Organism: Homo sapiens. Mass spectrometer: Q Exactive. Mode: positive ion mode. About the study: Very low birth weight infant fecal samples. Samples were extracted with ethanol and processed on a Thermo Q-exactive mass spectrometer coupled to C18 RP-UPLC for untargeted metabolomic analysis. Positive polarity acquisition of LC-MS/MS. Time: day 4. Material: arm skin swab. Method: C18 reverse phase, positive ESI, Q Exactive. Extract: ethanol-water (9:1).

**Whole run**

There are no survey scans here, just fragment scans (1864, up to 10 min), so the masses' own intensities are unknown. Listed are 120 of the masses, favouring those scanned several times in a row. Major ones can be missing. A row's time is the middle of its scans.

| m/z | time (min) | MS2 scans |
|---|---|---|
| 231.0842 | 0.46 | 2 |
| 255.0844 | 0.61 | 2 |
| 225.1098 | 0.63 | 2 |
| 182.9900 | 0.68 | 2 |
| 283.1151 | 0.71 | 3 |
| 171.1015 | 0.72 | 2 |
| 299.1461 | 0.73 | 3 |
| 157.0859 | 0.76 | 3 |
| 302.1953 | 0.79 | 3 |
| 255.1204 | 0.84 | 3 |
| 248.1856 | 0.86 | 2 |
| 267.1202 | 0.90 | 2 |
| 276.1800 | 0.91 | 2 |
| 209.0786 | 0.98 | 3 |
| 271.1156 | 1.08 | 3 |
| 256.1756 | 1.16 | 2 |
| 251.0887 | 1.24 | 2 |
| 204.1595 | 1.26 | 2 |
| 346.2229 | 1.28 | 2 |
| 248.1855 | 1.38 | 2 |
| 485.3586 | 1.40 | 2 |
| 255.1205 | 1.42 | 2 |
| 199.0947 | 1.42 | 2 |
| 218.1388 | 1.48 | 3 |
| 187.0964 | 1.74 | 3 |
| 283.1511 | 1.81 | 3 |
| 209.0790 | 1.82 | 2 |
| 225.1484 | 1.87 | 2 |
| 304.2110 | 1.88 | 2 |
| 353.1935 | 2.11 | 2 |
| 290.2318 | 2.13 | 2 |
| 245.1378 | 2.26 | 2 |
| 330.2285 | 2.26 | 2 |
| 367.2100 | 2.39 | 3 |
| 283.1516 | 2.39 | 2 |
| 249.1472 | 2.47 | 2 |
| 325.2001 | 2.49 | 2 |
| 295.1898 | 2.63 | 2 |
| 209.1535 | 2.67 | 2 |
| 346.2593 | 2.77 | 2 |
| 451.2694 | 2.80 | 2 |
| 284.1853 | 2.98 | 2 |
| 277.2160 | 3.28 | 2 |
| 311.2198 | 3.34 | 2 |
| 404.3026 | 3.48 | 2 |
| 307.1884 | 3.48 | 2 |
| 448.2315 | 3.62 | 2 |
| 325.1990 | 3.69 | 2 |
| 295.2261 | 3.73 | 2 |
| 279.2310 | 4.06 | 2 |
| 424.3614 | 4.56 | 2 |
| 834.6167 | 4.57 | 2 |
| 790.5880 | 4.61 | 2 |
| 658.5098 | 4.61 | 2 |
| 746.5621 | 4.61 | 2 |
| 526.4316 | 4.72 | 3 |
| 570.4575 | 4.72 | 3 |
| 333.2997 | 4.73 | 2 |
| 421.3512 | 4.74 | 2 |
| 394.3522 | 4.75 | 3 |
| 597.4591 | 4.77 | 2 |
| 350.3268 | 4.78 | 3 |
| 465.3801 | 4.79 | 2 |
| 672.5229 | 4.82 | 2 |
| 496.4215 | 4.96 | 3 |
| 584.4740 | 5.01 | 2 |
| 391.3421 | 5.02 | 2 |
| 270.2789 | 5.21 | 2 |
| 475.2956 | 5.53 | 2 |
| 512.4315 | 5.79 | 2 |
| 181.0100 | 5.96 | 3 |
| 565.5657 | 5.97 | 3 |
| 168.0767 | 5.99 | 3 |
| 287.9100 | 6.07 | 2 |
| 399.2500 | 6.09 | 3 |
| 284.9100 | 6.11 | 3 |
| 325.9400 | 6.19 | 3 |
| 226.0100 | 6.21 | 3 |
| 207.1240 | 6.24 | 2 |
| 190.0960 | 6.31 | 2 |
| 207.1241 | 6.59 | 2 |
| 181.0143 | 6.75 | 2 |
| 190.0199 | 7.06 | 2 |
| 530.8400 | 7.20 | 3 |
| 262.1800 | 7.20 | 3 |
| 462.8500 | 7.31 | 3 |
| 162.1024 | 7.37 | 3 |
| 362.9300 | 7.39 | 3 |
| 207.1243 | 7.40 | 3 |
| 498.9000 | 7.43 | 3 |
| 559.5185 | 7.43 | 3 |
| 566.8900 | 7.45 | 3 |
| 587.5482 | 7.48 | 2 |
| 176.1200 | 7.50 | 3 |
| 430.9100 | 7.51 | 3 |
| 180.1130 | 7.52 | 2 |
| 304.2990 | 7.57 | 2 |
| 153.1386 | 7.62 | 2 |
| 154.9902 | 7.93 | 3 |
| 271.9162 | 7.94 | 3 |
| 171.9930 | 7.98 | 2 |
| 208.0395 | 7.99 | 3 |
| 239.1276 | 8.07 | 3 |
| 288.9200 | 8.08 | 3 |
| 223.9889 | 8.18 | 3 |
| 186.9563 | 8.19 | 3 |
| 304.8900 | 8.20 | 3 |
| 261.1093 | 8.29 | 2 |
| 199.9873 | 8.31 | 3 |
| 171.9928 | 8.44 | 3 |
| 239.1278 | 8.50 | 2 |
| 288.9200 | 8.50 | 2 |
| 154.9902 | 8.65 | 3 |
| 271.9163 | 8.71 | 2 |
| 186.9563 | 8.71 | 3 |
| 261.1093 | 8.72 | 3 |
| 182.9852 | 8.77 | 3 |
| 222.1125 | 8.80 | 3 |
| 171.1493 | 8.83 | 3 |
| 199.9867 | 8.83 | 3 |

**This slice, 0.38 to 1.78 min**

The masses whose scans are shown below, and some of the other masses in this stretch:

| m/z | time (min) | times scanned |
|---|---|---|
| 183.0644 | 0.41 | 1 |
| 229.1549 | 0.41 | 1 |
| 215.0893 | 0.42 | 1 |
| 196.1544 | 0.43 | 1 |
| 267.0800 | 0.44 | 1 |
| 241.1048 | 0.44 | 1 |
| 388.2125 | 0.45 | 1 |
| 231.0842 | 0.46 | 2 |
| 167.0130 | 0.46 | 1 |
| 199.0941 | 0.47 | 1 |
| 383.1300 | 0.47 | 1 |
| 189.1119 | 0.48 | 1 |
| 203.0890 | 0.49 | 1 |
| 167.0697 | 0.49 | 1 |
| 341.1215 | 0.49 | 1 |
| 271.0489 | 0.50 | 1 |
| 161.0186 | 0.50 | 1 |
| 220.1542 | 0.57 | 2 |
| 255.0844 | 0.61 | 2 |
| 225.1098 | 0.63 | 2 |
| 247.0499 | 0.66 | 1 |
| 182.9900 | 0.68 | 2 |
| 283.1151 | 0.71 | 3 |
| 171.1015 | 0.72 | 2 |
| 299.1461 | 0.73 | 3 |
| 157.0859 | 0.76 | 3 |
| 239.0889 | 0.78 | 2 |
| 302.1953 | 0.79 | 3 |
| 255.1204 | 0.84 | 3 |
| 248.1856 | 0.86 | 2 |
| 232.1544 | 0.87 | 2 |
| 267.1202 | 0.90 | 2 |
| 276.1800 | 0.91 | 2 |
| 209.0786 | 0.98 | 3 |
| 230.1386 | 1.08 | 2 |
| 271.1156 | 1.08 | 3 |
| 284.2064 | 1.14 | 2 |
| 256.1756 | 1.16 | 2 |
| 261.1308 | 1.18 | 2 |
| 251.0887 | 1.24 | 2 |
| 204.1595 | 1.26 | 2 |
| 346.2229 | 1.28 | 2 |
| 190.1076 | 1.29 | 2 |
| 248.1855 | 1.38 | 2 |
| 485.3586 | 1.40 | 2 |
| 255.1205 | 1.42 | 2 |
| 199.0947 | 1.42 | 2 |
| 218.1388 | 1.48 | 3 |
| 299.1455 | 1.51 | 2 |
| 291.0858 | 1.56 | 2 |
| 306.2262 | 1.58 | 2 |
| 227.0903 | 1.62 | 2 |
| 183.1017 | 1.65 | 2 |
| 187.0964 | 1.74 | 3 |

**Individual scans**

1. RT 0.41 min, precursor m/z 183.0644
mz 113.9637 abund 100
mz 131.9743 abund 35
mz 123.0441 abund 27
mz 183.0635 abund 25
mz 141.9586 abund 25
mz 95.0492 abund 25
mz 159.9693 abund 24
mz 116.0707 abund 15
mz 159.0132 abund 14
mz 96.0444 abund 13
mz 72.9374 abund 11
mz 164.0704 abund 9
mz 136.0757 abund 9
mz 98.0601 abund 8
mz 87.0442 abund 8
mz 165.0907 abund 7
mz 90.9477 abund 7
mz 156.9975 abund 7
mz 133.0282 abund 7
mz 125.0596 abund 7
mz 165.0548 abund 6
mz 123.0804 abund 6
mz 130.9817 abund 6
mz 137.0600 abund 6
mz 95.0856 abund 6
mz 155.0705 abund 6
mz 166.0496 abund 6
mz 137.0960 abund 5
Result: The ion is C9H11O4+. This scan alone may not settle the call. Much of the strong signal is not assigned to this ion.

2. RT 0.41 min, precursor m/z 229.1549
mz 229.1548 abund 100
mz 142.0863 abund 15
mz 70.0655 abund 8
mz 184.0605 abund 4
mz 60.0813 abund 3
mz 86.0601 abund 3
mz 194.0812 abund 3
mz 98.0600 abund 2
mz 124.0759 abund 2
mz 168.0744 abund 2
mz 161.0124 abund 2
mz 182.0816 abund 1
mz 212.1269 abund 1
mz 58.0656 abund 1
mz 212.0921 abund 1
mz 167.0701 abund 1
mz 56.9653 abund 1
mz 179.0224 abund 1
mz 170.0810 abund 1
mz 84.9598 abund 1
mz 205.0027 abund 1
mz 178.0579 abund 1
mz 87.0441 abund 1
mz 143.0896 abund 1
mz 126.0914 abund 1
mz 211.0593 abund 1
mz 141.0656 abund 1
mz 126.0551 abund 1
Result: C11H21N2O3+; most likely C11H20N2O3 as [M+H]+. No structure assigned. This scan alone may not settle the call. Estimated probability 0.76.
Annotated peaks:
- 58.0656 = C3H8N+ loss of C8H13NO3
- 60.0813 = C3H10N+ loss of C8H11NO3
- 70.0655 = C4H8N+ loss of C7H13NO3
- 86.0601 = C4H8NO+ loss of C7H13NO2
- 87.0441 = C4H7O2+ loss of C7H14N2O
- 98.0600 = C5H8NO+ loss of C6H13NO2
- 124.0759 = C7H10NO+ loss of C4H11NO2
- 126.0551 = C6H8NO2+ loss of C5H13NO
- 126.0914 = C7H12NO+ loss of C4H9NO2
- 141.0656 = C6H9N2O2+ loss of C5H12O
- 142.0863 = C7H12NO2+ loss of C4H9NO
- 170.0810 = C8H12NO3+ loss of C3H9N
- 229.1548 = precursor

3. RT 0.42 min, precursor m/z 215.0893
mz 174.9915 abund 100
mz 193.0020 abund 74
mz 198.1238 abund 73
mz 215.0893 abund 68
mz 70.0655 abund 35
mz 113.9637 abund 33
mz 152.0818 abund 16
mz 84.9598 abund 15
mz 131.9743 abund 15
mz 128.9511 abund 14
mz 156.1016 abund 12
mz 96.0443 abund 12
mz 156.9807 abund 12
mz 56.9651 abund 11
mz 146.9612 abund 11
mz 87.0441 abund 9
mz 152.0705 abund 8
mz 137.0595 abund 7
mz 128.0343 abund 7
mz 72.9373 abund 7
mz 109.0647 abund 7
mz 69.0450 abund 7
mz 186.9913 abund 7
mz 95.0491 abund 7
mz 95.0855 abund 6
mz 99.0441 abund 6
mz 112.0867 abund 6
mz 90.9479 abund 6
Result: Small ions: 152.0818 C7H10N3O+, 112.0867 C5H10N3+, 96.0443 C5H6NO+, 87.0441 C4H7O2+, 70.0655 C4H8N+, 69.0450 C3H5N2+. Often a marker: 70.0655 (proline immonium); isomers are possible.

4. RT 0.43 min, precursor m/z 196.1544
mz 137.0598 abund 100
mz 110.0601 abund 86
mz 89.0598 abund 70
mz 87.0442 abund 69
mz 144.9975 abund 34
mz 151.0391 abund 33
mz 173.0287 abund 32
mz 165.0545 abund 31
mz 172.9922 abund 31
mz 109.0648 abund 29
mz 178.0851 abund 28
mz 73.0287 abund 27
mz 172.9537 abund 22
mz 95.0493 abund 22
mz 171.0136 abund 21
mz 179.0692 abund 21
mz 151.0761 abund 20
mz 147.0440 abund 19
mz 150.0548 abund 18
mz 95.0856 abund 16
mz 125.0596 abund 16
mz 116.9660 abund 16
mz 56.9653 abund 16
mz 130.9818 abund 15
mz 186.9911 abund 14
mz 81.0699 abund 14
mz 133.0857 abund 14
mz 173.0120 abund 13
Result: The ion is C8H22NO4+. This scan alone may not settle the call. Much of the strong signal is not assigned to this ion.

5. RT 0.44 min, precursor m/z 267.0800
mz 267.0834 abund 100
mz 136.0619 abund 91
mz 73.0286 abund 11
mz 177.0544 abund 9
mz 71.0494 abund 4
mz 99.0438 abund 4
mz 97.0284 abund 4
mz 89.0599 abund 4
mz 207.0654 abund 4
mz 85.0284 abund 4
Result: Small ions: 136.0619 C5H6N5+, 73.0286 C3H5O2+. Often a marker: 136.0619 (protonated adenine); isomers are possible.

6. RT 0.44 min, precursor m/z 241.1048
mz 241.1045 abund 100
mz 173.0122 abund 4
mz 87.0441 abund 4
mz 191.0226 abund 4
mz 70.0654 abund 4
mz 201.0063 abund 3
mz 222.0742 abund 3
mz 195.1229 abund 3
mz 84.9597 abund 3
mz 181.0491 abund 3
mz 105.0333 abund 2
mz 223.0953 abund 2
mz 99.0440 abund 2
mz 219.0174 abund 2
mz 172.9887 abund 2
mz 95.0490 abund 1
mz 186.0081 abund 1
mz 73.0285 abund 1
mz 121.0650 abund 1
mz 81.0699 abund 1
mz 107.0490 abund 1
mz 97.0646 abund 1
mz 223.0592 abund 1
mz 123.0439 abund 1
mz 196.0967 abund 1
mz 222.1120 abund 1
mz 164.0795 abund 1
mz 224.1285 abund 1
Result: Losses from the precursor: H2O to 223.0953. Small ions: 99.0440 C5H7O2+, 87.0441 C4H7O2+, 81.0699 C6H9+, 73.0285 C3H5O2+, 70.0654 C4H8N+. Often a marker: 70.0654 (proline immonium); isomers are possible.

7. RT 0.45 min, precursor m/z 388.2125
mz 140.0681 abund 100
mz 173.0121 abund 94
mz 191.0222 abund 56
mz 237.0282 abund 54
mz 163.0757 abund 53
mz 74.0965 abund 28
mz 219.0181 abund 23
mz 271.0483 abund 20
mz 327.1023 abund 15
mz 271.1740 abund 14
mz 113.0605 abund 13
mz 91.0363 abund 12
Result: Ion formula probably C22H30NO5+. This scan alone may not settle the call.

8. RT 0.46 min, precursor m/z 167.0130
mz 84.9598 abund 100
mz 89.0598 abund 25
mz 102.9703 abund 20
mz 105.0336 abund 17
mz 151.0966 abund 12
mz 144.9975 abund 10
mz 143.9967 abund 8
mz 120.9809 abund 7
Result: Reads as inorganic or metal-containing ion. Estimated probability 0.80.

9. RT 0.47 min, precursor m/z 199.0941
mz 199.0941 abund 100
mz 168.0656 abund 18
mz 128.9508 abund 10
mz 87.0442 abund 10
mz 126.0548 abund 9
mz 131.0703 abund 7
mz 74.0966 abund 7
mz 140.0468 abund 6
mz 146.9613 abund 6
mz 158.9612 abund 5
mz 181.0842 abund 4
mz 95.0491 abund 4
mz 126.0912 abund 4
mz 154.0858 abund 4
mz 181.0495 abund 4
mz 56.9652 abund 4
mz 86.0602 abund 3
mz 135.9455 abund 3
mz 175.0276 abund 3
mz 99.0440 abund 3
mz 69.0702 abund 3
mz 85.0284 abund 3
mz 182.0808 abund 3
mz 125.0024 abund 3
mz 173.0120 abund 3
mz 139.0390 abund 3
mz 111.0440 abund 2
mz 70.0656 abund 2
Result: Losses from the precursor: H2O to 181.0842. Small ions: 168.0656 C8H10NO3+, 139.0390 C7H7O3+, 131.0703 C6H11O3+, 87.0442 C4H7O2+, 70.0656 C4H8N+, 69.0702 C5H9+.

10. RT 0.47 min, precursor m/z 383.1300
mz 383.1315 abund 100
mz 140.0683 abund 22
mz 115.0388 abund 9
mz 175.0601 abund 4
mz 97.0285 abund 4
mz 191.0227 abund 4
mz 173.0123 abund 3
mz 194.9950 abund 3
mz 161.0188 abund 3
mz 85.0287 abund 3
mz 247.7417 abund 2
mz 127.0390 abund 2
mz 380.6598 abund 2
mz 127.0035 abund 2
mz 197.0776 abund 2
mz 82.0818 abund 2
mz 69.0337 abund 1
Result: Small ions: 127.0390 C6H7O3+, 115.0388 C5H7O3+, 97.0285 C5H5O2+, 85.0287 C4H5O2+, 69.0337 C4H5O+.

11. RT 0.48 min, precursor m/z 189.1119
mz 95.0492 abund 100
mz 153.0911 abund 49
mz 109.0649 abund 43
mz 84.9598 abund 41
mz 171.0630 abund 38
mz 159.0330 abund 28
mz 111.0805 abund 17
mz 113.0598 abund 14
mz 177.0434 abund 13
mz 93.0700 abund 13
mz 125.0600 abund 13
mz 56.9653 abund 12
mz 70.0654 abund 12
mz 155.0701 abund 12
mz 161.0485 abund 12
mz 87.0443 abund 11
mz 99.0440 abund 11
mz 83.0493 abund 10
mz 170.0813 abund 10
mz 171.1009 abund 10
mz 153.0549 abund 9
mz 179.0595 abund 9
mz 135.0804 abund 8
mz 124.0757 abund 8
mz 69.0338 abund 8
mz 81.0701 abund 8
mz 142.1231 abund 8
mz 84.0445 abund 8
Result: Losses from the precursor: 2 H2O to 153.0911. Small ions: 124.0757 C7H10NO+, 113.0598 C6H9O2+, 111.0805 C7H11O+, 99.0440 C5H7O2+, 87.0443 C4H7O2+, 83.0493 C5H7O+, 81.0701 C6H9+, 70.0654 C4H8N+, 69.0338 C4H5O+.

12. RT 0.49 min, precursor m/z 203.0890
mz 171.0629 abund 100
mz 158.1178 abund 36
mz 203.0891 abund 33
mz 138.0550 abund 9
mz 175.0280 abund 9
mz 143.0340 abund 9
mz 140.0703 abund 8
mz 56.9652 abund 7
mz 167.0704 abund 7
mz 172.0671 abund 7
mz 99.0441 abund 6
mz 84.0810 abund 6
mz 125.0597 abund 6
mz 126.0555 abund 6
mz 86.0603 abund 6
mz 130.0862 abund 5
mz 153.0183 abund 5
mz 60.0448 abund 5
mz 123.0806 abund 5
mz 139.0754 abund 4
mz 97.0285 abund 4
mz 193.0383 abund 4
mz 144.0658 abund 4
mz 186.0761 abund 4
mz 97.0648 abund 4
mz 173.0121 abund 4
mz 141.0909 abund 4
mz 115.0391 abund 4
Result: C7H16NaO5+; most likely C7H16O5 as [M+Na]+. No structure assigned. This scan alone may not settle the call. Estimated probability 0.90.
Ranked candidates for C7H16O5 [M+Na]+:
- COC(CC(O)C(O)CO)OC (in silico) 0.07
- COC(OC)C(O)C(O)C(C)O (in silico) 0.04
- not listed 0.89
Annotated peaks:
- 97.0285 = C5H5O2+
- 97.0648 = C6H9O+
- 99.0441 = C5H7O2+
- 115.0391 = C5H7O3+
- 125.0597 = C7H9O2+
- 171.0629 = C6H12NaO4+ loss of CH4O
- 203.0891 = precursor

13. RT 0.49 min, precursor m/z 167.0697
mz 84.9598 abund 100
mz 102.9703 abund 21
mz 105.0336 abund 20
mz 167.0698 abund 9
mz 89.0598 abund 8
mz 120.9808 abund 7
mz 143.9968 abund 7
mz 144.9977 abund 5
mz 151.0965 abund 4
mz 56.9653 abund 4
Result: C9H11O3+; most likely C9H10O3 as [M+H]+. No structure assigned. Much of the strong signal is not assigned to this ion.

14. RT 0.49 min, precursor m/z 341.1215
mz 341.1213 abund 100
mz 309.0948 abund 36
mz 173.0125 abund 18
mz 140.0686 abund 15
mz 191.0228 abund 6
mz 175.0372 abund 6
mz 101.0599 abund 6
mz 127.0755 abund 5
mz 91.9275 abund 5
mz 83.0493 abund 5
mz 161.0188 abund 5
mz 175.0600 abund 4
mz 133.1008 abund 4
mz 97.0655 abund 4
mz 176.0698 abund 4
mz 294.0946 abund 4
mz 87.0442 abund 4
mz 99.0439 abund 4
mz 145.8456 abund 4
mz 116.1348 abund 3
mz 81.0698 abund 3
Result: Losses from the precursor: CH4O to 309.0948. Small ions: 133.1008 C10H13+, 127.0755 C7H11O2+, 101.0599 C5H9O2+, 97.0655 C6H9O+, 87.0442 C4H7O2+, 83.0493 C5H7O+, 81.0698 C6H9+.

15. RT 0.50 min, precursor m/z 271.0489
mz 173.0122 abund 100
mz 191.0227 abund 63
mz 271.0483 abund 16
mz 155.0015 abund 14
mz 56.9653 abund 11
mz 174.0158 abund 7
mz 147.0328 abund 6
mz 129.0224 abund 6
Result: Reads as metal adduct ion. Estimated probability 0.67.

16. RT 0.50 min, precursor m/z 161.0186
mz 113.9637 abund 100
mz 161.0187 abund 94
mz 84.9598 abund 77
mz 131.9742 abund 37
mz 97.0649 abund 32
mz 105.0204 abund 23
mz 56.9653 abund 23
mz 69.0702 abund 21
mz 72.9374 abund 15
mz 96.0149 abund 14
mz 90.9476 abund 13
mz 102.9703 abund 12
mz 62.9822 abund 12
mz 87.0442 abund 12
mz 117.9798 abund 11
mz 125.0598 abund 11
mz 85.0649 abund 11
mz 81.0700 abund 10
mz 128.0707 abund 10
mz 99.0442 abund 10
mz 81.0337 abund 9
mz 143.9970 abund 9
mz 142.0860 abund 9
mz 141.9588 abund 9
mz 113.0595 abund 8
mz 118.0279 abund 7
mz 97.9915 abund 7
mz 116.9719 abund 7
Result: Unassigned.

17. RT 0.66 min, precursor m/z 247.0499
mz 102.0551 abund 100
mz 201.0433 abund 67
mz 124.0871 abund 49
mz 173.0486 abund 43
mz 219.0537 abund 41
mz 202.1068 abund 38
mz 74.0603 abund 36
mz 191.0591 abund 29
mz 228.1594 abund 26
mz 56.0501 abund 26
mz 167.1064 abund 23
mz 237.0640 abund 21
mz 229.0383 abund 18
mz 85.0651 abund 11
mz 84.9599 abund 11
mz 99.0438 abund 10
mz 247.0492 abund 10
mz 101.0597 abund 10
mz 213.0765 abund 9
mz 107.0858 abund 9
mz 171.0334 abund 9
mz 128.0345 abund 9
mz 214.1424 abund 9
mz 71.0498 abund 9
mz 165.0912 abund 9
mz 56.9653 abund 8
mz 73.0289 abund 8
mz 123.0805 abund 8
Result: Tentative formulas, best first: C7H11N4O4S+, score 0.66. If right, neutral C7H10N4O4S, [M+H]+. If C7H11N4O4S+: fragments: 229.0383 C7H9N4O3S+, 219.0537 C6H11N4O3S+, 201.0433 C6H9N4O2S+, 191.0591 C5H11N4O2S+, 173.0486 C5H9N4OS+, 171.0334 C5H7N4OS+, 128.0345 C5H6NO3+, 124.0871 C6H10N3+, 102.0551 C4H8NO2+, 101.0597 C5H9O2+, 99.0438 C5H7O2+, 85.0651 C5H9O+, 74.0603 C3H8NO+, 73.0289 C3H5O2+, 71.0498 C4H7O+, 56.0501 C3H6N+. Losses from the precursor: H2O to 229.0383, C2H2O3 to 173.0486.

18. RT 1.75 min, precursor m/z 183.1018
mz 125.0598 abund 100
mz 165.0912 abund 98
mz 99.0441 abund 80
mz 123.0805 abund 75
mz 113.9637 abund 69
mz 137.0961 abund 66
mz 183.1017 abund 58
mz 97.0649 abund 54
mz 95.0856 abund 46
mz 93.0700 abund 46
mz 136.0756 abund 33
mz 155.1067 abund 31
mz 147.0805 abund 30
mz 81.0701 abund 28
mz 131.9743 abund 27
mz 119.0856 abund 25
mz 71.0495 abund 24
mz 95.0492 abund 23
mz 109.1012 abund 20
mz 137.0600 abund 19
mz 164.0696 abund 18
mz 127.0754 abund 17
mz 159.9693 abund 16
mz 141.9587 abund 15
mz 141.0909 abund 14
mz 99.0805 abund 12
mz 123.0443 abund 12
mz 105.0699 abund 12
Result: The ion is C10H15O3+. Estimated probability 1.00.
Annotated peaks:
- 71.0495 = C4H7O+ loss of C6H8O2
- 81.0701 = C6H9+ loss of C4H6O3
- 93.0700 = C7H9+ loss of C3H6O3
- 95.0492 = C6H7O+ loss of C4H8O2
- 95.0856 = C7H11+ loss of C3H4O3
- 97.0649 = C6H9O+ loss of C4H6O2
- 99.0441 = C5H7O2+ loss of C5H8O
- 99.0805 = C6H11O+ loss of C4H4O2
- 105.0699 = C8H9+ loss of C2H6O3
- 109.1012 = C8H13+ loss of C2H2O3
- 119.0856 = C9H11+ loss of CH2O2 + H2O
- 123.0443 = C7H7O2+ loss of C3H8O
- 123.0805 = C8H11O+ loss of C2H4O2
- 125.0598 = C7H9O2+ loss of C3H6O
- 127.0754 = C7H11O2+ loss of C3H4O
- 137.0600 = C8H9O2+ loss of C2H6O
- 137.0961 = C9H13O+ loss of CH2O2
- 141.0909 = C8H13O2+ loss of C2H2O
- 147.0805 = C10H11O+ loss of 2 H2O
- 155.1067 = C9H15O2+ loss of CO
- 165.0912 = C10H13O2+ loss of H2O
- 183.1017 = precursor

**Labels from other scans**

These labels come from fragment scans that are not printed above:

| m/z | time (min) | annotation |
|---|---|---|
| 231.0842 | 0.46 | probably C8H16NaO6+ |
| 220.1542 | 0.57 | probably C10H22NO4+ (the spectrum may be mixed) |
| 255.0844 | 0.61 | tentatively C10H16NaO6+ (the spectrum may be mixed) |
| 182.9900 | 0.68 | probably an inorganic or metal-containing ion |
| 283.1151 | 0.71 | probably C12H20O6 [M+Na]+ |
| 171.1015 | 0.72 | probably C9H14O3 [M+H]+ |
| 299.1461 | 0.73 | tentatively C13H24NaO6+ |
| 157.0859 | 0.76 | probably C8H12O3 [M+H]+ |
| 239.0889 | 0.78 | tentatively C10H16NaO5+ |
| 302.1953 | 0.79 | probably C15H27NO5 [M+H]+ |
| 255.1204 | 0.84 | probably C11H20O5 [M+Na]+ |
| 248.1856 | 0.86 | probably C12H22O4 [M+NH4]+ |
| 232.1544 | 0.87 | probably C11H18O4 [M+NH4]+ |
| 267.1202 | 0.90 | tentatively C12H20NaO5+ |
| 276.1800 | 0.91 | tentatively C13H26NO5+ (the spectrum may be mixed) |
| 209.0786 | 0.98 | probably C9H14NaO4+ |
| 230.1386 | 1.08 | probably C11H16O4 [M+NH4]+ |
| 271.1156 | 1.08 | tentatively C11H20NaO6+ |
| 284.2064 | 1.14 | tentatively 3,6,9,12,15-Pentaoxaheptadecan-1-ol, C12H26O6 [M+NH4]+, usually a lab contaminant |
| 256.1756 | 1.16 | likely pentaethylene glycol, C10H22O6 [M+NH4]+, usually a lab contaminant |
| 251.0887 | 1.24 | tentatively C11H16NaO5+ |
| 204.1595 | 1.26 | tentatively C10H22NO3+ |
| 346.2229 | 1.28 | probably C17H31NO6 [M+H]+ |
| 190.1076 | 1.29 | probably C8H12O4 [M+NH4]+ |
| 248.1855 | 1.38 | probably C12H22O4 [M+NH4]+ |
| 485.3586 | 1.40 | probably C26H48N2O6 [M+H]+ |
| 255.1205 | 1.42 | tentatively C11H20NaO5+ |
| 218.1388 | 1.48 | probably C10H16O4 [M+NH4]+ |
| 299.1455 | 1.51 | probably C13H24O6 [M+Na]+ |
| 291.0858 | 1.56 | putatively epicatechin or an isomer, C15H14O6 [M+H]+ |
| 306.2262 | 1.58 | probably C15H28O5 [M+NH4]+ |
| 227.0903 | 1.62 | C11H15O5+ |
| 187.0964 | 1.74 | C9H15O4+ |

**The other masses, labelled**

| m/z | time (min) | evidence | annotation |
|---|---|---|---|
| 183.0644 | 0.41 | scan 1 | probably C9H11O4+ (the spectrum may be mixed) |
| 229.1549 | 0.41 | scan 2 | probably C11H20N2O3 [M+H]+ |
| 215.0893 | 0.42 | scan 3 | not assigned |
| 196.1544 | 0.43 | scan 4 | probably C8H22NO4+ (the spectrum may be mixed) |
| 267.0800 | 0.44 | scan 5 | not assigned |
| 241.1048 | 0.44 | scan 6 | not assigned |
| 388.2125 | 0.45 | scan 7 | tentatively C22H30NO5+ |
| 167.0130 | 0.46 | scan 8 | probably an inorganic or metal-containing ion |
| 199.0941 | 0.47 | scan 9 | not assigned |
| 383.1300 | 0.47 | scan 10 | not assigned |
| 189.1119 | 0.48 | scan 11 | not assigned |
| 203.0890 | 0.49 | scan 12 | probably C7H16O5 [M+Na]+ |
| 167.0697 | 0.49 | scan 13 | probably C9H10O3 [M+H]+ (the spectrum may be mixed) |
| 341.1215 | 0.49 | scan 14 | not assigned |
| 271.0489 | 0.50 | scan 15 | probably a metal adduct ion |
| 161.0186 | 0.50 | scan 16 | not assigned |
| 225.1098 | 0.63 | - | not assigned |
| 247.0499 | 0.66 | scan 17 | not assigned |
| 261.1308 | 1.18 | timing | probably [M+Na]+ of the molecule that gives 256.1756 (likely pentaethylene glycol), usually a lab contaminant |
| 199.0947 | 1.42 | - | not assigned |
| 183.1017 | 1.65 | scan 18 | C10H15O3+ |

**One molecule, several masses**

- At 1.16 min, 2 masses probably come from one molecule, likely pentaethylene glycol (C10H22O6), usually a lab contaminant: 256.1756 [M+NH4]+ and 261.1308 [M+Na]+.